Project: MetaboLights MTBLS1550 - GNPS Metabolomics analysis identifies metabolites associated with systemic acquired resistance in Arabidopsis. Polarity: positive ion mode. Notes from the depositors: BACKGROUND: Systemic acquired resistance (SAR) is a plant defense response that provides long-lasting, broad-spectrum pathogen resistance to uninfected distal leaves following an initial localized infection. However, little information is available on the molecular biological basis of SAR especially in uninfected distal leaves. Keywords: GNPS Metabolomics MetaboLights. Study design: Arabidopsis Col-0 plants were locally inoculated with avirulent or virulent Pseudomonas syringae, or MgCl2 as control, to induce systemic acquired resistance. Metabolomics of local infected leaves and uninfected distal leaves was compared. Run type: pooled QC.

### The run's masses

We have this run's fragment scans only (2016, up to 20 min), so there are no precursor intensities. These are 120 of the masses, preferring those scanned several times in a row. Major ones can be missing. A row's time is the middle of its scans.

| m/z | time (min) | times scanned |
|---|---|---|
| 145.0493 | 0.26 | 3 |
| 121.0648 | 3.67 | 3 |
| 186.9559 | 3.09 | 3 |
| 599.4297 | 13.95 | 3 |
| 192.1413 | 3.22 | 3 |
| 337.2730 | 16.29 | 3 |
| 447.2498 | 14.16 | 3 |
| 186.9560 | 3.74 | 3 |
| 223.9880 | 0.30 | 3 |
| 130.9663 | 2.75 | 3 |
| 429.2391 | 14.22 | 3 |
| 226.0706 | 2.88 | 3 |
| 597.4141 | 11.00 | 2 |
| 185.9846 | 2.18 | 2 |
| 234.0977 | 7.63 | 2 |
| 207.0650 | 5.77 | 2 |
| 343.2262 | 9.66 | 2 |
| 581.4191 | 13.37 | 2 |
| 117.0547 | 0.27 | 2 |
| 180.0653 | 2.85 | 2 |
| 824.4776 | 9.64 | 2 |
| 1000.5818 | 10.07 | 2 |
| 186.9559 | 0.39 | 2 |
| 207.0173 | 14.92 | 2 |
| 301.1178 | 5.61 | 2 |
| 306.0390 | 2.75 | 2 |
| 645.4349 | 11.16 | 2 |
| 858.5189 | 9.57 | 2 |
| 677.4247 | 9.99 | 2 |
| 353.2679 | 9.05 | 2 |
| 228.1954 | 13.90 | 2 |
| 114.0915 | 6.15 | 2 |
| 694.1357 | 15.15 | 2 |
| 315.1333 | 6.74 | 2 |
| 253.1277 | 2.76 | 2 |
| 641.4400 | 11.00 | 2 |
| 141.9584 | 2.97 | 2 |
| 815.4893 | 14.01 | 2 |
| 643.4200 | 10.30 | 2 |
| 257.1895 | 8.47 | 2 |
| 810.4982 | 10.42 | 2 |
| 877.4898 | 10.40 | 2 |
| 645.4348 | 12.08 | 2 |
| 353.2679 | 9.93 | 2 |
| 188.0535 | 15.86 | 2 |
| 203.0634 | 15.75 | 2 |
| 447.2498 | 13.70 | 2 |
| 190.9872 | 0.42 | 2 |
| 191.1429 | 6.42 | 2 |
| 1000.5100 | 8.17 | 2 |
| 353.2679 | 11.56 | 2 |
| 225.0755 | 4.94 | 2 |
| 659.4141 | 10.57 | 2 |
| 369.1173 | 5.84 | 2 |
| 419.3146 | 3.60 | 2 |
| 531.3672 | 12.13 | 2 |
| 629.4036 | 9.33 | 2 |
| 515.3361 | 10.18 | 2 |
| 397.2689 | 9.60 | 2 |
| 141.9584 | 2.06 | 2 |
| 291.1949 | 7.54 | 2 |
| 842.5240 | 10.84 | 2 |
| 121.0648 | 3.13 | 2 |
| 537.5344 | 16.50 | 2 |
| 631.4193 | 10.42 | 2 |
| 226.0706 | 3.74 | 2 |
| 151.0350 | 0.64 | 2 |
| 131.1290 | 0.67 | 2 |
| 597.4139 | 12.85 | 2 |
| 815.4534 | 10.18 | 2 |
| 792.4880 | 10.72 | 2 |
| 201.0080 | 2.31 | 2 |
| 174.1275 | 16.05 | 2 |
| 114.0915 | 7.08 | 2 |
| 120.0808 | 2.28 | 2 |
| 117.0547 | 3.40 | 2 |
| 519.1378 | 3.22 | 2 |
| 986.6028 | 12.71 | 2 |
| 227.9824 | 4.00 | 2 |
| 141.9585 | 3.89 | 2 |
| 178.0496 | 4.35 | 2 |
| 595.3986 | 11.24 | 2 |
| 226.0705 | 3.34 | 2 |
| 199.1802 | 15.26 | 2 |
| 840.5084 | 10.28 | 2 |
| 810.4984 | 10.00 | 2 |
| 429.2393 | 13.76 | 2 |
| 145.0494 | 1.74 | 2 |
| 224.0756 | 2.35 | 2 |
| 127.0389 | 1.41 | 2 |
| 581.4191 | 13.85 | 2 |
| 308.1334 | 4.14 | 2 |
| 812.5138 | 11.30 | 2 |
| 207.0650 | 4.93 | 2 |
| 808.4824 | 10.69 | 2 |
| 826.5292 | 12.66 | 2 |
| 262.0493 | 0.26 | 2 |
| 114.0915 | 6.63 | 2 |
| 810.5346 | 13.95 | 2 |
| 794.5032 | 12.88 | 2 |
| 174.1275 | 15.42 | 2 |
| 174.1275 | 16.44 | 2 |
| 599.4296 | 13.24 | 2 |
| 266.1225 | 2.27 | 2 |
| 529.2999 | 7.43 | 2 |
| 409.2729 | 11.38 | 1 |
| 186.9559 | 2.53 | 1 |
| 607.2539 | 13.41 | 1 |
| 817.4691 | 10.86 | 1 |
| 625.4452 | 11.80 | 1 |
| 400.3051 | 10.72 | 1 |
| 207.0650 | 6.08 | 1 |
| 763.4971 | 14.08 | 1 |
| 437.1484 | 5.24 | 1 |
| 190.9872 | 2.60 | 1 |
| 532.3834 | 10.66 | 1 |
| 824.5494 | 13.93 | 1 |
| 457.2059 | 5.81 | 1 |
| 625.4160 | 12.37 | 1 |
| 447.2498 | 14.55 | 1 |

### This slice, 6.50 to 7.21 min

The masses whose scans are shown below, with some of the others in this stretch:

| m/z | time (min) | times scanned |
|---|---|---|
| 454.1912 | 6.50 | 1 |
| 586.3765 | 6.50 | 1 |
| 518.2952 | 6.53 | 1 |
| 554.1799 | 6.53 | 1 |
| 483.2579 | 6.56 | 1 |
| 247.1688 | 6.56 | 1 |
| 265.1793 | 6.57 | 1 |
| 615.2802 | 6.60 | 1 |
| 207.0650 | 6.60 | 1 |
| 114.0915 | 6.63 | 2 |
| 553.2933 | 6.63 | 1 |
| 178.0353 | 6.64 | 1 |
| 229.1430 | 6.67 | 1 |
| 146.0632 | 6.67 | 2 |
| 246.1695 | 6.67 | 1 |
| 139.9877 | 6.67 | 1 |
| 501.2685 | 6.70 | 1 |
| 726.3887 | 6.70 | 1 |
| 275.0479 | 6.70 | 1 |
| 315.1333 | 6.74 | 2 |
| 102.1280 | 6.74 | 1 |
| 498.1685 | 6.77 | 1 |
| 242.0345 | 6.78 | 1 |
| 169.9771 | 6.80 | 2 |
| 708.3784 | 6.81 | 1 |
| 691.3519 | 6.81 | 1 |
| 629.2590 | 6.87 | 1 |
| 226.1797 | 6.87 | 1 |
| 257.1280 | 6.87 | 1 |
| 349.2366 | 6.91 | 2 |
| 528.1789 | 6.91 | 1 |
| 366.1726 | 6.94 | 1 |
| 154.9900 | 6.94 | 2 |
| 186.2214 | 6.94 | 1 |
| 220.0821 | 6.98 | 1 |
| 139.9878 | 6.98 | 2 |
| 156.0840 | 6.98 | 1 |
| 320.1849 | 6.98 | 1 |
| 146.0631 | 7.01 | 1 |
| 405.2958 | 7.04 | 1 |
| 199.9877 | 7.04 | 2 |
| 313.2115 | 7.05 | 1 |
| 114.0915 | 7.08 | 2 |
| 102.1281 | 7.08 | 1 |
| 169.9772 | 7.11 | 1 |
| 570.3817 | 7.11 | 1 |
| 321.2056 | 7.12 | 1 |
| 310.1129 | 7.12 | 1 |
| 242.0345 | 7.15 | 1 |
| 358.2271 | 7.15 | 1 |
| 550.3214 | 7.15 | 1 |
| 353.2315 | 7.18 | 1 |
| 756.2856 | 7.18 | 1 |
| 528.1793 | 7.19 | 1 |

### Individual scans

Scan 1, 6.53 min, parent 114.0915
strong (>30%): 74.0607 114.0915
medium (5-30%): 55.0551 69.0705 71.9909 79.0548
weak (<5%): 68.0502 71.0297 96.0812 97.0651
Composition C6H12NO+; not identified further. Estimated probability 0.99.

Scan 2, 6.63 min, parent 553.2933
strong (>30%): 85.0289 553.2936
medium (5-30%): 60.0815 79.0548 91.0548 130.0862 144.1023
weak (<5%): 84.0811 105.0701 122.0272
Low-mass fragments fit 144.1023 C7H14NO2+, 130.0862 C6H12NO2+, 91.0548 C7H7+, 85.0289 C4H5O2+, 79.0548 C6H7+. Tentative formulas, best first: C28H45N2O7S+, score 0.44.

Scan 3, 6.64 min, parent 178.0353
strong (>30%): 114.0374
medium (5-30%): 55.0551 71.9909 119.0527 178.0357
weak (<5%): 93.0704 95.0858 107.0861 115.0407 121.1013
Peaks explained: 114.0374 C5H8NS+, 71.9909 C2H2NS+, 55.0551 C4H7+. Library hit: sulforaphane; C6H11NOS2; [M+H]+; C[S+]([O-])CCCCN=C=S. No standard was run, so an isomer is possible.

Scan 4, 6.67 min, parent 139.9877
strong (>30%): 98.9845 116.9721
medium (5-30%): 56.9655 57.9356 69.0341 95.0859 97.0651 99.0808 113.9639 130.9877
Unassigned.

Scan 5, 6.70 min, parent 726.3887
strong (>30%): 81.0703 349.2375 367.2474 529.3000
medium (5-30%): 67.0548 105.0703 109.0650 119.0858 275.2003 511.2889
Low-mass fragments fit 119.0858 C9H11+, 109.0650 C7H9O+, 105.0703 C8H9+, 81.0703 C6H9+, 67.0548 C5H7+. Tentative formulas, best first: C33H60NO16+, score 0.64; C46H52N3O5+, score 0.10. Top candidate: [M+NH4]+ of C33H56O16.

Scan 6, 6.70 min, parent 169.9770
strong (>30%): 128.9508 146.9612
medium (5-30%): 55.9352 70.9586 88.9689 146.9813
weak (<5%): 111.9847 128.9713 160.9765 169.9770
Reads as inorganic or metal-containing ion. Estimated probability 0.80.

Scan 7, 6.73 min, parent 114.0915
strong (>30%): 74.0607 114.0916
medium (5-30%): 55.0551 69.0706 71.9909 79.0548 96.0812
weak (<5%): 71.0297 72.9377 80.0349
Composition C6H12NO+; not identified further. Estimated probability 0.99.

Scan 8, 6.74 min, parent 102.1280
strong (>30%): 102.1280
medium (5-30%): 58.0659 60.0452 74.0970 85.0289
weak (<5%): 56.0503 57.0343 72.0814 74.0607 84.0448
Neutral losses: C2H4 to 74.0970. Tentatively Triethylamine, CCN(CC)CC (C6H15N, [M+H]+).

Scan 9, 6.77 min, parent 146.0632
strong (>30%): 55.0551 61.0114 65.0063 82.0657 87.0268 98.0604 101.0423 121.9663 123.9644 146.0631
Neutral losses: CH3NO to 101.0423, CH4S to 98.0604. Tentatively 5-methylsulfinylpentyl nitrile, C[S+]([O-])CCCCC#N (C6H11NOS, [M+H]+). Estimated probability 0.54.
Structure candidates for C6H11NOS [M+H]+, most likely first:
0.54 5-methylsulfinylpentyl nitrile, C[S+]([O-])CCCCC#N
0.46 other

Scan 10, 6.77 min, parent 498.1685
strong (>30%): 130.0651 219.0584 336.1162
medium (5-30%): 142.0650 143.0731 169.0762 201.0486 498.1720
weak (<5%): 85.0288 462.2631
Neutral losses: C6H10O5 to 336.1162. Fragment formulas: 219.0584 C11H11N2OS+, 130.0651 C9H8N+. C25H28N3O6S+; most likely C25H27N3O6S as [M+H]+. No structure assigned. Estimated probability 0.76.

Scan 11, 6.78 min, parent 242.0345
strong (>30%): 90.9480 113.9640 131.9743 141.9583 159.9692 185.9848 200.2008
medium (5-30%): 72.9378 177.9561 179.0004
Reads as inorganic or metal-containing ion. Estimated probability 0.80.

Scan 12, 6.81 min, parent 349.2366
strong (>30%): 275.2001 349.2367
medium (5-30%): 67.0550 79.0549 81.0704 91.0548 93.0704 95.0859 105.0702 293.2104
Fragment formulas: 275.2001 C18H27O2+, 81.0704 C6H9+, 67.0550 C5H7+. Composition C21H33O4+; not identified further. Estimated probability 1.00.
Structure candidates for C21H34O5 [M+H-H2O]+, most likely first:
0.21 CCC=CCC1C(=O)C=CC1CCCCCCCC(=O)OCC(O)CO
0.79 other

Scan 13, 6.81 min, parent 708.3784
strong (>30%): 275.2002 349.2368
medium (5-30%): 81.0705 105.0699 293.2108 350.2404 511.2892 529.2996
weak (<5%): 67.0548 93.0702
C33H58NO15+; most likely C33H54O15 as [M+NH4]+. No structure assigned. Estimated probability 0.94. Class: Fatty Acyls.
Structure candidates for C33H54O15 [M+NH4]+, most likely first:
0.11 CCC=CCC1C(=O)C=CC1CCCCCCCC(=O)OC(CO)COC1OC(COC2OC(CO)C(O)C(O)C2O)C(O)C(O)C1O
0.04 CCC=CCC1C(=O)C=CC1CCCCCCCC(=O)OCC(O)COC1OC(COC2OC(CO)C(O)C(O)C2O)C(O)C(O)C1O (in silico)
0.85 other

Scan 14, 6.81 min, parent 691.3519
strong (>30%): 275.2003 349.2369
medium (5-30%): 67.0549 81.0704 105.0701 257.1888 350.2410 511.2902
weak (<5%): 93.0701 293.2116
Comes out with scan 13, and the two masses fit one molecule, C33H54O15, as [M+NH4]+ there and [M+H]+ here. So this ion is probably C33H55O15+.

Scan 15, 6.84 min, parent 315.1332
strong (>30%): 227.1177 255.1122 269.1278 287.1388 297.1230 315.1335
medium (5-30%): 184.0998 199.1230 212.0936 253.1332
Neutral losses: H2O to 297.1230, CO to 287.1388, CH2O2 to 269.1278, C2H4O2 to 255.1122. Tentatively C=CC1=C(C)C(=O)NC1=Cc1[nH]c(C=O)c(CCC(=O)O)c1C or a related isomer (C17H18N2O4, [M+H]+). Estimated probability 0.51. Class: Tetrapyrroles and derivatives.
Structure candidates for C17H18N2O4 [M+H]+, most likely first:
0.27 C=CC1=C(C)C(=O)NC1=Cc1[nH]c(C=O)c(CCC(=O)O)c1C
0.23 C=CC1=C(C)C(=Cc2[nH]c(C=O)c(CCC(=O)O)c2C)NC1=O
0.50 other

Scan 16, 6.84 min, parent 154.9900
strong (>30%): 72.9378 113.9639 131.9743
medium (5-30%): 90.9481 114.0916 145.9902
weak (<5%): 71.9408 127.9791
Reads as inorganic or metal-containing ion. Estimated probability 0.80.

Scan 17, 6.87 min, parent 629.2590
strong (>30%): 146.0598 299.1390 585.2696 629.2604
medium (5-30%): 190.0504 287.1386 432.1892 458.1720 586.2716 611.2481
Neutral losses: CO2 to 585.2696. C34H37N4O8+; most likely C17H18N2O4 as [2M+H]+. No structure assigned. Another ion of the same compound would help confirm this. Estimated probability 0.74.

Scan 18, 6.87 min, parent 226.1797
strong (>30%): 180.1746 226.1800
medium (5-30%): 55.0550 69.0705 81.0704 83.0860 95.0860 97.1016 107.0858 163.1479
Assigned ions: 180.1746 C12H22N+, 163.1479 C12H19+, 83.0860 C6H11+. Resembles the [M+H-H2O]+ spectrum of FA 13:1;O2 (m/z 227.1642); the precursor differs by +HN -O. That gives C13H24NO2+. Probably O replaced by NH (such as acid to amide); the site is not known. Treat the relationship as a lead only.

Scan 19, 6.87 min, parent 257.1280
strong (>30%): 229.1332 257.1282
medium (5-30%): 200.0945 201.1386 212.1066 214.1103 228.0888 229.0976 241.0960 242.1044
Peaks explained: 229.1332 C14H17N2O+, 229.0976 C13H13N2O2+. Composition C15H17N2O2+; not identified further. Estimated probability 1.00.

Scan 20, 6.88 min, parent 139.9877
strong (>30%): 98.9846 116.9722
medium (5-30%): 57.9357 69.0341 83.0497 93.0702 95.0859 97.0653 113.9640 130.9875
No annotation.

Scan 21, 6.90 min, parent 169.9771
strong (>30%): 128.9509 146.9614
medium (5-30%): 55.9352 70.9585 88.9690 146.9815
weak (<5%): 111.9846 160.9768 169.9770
Reads as inorganic or metal-containing ion. Estimated probability 0.80.

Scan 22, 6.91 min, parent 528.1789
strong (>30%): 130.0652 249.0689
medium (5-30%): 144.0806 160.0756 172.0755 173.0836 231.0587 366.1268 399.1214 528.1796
C26H30N3O7S+; most likely C26H29N3O7S as [M+H]+. No structure assigned. Estimated probability 0.95.

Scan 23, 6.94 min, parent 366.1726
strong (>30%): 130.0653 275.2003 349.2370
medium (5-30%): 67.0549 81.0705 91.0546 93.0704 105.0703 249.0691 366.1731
Low-mass fragments fit 130.0653 C9H8N+, 105.0703 C8H9+, 93.0704 C7H9+, 91.0546 C7H7+, 81.0705 C6H9+.

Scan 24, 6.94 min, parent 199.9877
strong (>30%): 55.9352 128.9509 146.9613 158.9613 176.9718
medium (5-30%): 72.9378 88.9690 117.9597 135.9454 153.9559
Reads as inorganic or metal-containing ion. Estimated probability 0.80.

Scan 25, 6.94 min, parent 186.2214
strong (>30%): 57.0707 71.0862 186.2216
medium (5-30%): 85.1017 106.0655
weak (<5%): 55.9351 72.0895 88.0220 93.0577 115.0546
Composition C12H28N+; not identified further. Estimated probability 1.00. Class: Organonitrogen compounds.

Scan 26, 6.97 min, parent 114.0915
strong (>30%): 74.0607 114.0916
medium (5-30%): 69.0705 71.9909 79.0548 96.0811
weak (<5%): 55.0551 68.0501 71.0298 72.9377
Fragment formulas: 74.0607 C3H8NO+, 69.0705 C5H9+. Composition C6H12NO+; not identified further. Estimated probability 0.99.

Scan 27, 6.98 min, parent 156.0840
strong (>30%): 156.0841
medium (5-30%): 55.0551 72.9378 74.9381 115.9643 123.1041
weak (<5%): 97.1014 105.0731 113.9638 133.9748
Composition C8H14NS+; not identified further. Possibly formed in the source.

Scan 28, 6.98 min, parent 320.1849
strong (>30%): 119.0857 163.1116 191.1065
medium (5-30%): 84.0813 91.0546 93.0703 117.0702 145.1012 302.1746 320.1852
Neutral losses: H2O to 302.1746. Fragments: 191.1065 C12H15O2+, 163.1116 C11H15O+, 119.0857 C9H11+, 84.0813 C5H10N+. Tentatively Coronatine, CCC1C=C(C(=O)NC2(C(=O)O)CC2CC)C2CCC(=O)C2C1 or a related isomer (C18H25NO4, [M+H]+). Estimated probability 0.51.
Structure candidates for C18H25NO4 [M+H]+, most likely first:
0.34 Coronatine, CCC1C=C(C(=O)NC2(C(=O)O)CC2CC)C2CCC(=O)C2C1
0.05 CCC1C=C(C(=O)N2C(=O)OCC2C(C)C)C2CCC(=O)C2C1
0.61 other

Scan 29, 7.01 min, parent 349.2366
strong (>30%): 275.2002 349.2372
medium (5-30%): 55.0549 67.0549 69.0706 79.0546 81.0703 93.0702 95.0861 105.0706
Composition C21H33O4+; not identified further. Estimated probability 1.00.
Structure candidates for C21H34O5 [M+H-H2O]+, most likely first:
0.20 CCC=CCC1C(=O)C=CC1CCCCCCCC(=O)OCC(O)CO
0.80 other

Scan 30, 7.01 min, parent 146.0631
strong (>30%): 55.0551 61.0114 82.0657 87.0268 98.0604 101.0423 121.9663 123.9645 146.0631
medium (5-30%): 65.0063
Neutral losses: CH3NO to 101.0423, CH4S to 98.0604. Tentatively 5-methylsulfinylpentyl nitrile, C[S+]([O-])CCCCC#N (C6H11NOS, [M+H]+). Estimated probability 0.53.
Structure candidates for C6H11NOS [M+H]+, most likely first:
0.53 5-methylsulfinylpentyl nitrile, C[S+]([O-])CCCCC#N
0.47 other

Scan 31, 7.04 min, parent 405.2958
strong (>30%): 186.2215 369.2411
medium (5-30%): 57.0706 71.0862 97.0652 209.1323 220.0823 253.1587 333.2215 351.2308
Low-mass fragments fit 97.0652 C6H9O+, 71.0862 C5H11+.

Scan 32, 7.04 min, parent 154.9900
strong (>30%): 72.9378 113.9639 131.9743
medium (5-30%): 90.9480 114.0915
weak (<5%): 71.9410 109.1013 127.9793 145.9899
Reads as inorganic or metal-containing ion. Estimated probability 0.80.

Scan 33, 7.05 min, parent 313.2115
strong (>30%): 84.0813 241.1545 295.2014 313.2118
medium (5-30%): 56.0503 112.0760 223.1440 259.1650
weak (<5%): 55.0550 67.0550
Peaks explained: 295.2014 C16H27N2O3+, 259.1650 C12H23N2O4+, 241.1545 C12H21N2O3+, 223.1440 C12H19N2O2+, 112.0760 C6H10NO+, 84.0813 C5H10N+. Composition C16H29N2O4+; not identified further. Estimated probability 0.99.

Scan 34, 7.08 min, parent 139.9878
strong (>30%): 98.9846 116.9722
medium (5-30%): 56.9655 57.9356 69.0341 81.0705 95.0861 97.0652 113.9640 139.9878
No annotation.

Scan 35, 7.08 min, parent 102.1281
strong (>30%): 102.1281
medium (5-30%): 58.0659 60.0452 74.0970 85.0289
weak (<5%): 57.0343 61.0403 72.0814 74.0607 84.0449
Neutral losses: C2H4 to 74.0970. Fragments: 74.0970 C4H12N+, 72.0814 C4H10N+, 58.0659 C3H8N+. Tentatively Triethylamine, CCN(CC)CC (C6H15N, [M+H]+).

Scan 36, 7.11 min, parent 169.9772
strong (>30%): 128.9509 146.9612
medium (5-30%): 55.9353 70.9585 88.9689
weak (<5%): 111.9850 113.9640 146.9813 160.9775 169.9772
Reads as inorganic or metal-containing ion. Estimated probability 0.80.

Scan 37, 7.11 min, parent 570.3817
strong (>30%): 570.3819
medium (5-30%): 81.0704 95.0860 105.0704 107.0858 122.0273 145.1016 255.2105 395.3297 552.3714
C31H56NO6S+; most likely C31H55NO6S as [M+H]+. No structure assigned. Estimated probability 0.82.

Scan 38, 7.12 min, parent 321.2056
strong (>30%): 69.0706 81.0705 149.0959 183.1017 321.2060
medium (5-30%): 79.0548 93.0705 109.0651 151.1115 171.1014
Composition C19H29O4+; not identified further. Estimated probability 1.00.

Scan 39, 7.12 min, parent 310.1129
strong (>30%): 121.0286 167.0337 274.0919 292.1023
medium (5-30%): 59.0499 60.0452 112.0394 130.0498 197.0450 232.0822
Level 2: N-acetylneuraminate | C11H19NO9 | [M+H]+ | CC(=O)NC1C(O)CC(O)(C(=O)O)OC1C(O)C(O)CO The isomer Aceneuramic acid (CC(=O)NC(C(O)CC(=O)C(=O)O)C(O)C(O)C(O)CO) fits about as well. Class: Organic oxygen compounds > Organooxygen compounds.

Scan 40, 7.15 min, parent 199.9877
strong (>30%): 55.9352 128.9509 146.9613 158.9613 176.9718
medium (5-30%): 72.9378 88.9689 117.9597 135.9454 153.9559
Reads as inorganic or metal-containing ion. Estimated probability 0.80.

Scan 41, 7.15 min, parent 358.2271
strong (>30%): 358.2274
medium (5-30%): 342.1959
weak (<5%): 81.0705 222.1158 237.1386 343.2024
Composition C24H28N3+; not identified further. Estimated probability 1.00. Class: Benzene and substituted derivatives.

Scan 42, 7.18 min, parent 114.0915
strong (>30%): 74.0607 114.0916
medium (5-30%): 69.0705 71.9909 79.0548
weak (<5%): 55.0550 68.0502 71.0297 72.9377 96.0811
Composition C6H12NO+; not identified further. Estimated probability 0.99.

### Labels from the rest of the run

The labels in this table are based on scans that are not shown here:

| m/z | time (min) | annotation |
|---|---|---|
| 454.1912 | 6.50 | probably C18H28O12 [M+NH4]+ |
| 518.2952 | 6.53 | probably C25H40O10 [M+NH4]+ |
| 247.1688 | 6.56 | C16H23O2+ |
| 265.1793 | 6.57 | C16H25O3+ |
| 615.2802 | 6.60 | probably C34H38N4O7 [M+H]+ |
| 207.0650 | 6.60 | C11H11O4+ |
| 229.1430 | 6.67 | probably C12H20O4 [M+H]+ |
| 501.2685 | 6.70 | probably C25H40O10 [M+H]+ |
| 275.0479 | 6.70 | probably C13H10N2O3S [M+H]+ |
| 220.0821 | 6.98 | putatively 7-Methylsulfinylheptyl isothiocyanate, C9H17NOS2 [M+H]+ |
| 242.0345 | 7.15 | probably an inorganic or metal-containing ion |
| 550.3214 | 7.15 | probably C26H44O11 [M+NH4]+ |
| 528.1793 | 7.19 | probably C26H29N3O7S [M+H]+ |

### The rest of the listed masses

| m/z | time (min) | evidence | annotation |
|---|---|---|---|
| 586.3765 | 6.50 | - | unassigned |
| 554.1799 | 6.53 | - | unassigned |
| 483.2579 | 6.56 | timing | probably [M+H-H2O]+ of the molecule that gives 518.2952 (C25H40O10) |
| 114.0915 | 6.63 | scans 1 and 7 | C6H12NO+ |
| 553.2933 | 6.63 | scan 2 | unassigned |
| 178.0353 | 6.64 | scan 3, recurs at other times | putatively sulforaphane, C6H11NOS2 [M+H]+ (perhaps background, or a peak's tail) |
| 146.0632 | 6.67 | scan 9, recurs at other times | tentatively 5-methylsulfinylpentyl nitrile, C6H11NOS [M+H]+ (perhaps background, or a peak's tail) |
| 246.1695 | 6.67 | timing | probably [M+NH4]+ of the molecule that gives 229.1430 (C12H20O4) |
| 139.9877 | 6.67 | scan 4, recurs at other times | unassigned (perhaps background, or a peak's tail) |
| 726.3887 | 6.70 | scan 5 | unassigned |
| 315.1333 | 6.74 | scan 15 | tentatively C=CC1=C(C)C(=O)NC1=Cc1[nH]c(C=O)c(CCC(=O)O)c1C or an isomer, C17H18N2O4 [M+H]+ |
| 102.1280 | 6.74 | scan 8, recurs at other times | tentatively Triethylamine, C6H15N [M+H]+, usually a lab contaminant (perhaps background, or a peak's tail) |
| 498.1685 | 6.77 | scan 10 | probably C25H27N3O6S [M+H]+ |
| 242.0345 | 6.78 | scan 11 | probably an inorganic or metal-containing ion |
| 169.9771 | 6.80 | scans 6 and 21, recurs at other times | probably an inorganic or metal-containing ion (perhaps background, or a peak's tail) |
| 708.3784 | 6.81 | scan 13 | probably C33H54O15 [M+NH4]+ |
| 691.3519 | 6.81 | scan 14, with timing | probably [M+H]+ of the molecule that gives 708.3784 (C33H54O15) |
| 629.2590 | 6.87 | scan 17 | probably C17H18N2O4 [2M+H]+ |
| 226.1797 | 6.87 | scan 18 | C13H24NO2+ |
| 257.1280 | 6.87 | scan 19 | C15H17N2O2+ |
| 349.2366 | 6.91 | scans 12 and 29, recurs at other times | C21H33O4+ (perhaps background, or a peak's tail) |
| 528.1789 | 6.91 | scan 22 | probably C26H29N3O7S [M+H]+ |
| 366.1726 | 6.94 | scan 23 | unassigned |
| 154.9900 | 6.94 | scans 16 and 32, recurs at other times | probably an inorganic or metal-containing ion (perhaps background, or a peak's tail) |
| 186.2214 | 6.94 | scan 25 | C12H28N+ |
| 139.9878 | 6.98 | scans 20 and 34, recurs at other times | unassigned (perhaps background, or a peak's tail) |
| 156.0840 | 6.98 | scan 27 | probably C8H14NS+ |
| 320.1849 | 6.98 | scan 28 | tentatively Coronatine or an isomer, C18H25NO4 [M+H]+ |
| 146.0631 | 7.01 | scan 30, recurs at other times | tentatively 5-methylsulfinylpentyl nitrile, C6H11NOS [M+H]+ (perhaps background, or a peak's tail) |
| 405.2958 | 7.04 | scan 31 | unassigned |
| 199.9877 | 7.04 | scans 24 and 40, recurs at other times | probably an inorganic or metal-containing ion (perhaps background, or a peak's tail) |
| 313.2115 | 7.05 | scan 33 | C16H29N2O4+ |
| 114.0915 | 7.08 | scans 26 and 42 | C6H12NO+ |
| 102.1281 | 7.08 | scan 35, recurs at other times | tentatively Triethylamine, C6H15N [M+H]+, usually a lab contaminant (perhaps background, or a peak's tail) |
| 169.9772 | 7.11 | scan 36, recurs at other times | probably an inorganic or metal-containing ion (perhaps background, or a peak's tail) |
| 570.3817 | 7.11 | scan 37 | probably C31H55NO6S [M+H]+ |
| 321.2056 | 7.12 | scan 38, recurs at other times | C19H29O4+ (perhaps background, or a peak's tail) |
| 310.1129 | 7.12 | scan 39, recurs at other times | putatively N-acetylneuraminate or an isomer, C11H19NO9 [M+H]+ (perhaps background, or a peak's tail) |
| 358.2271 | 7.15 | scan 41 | C24H28N3+ |
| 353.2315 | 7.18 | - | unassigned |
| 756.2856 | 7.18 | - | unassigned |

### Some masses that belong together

- At 6.53 min, 2 masses probably come from one molecule, C25H40O10: 518.2952 [M+NH4]+ and 483.2579 [M+H-H2O]+.
- At 6.67 min, 2 masses probably come from one molecule, C12H20O4: 229.1430 [M+H]+ and 246.1695 [M+NH4]+.
- At 6.81 min, 2 masses probably come from one molecule, C33H54O15: 708.3784 [M+NH4]+ and 691.3519 [M+H]+.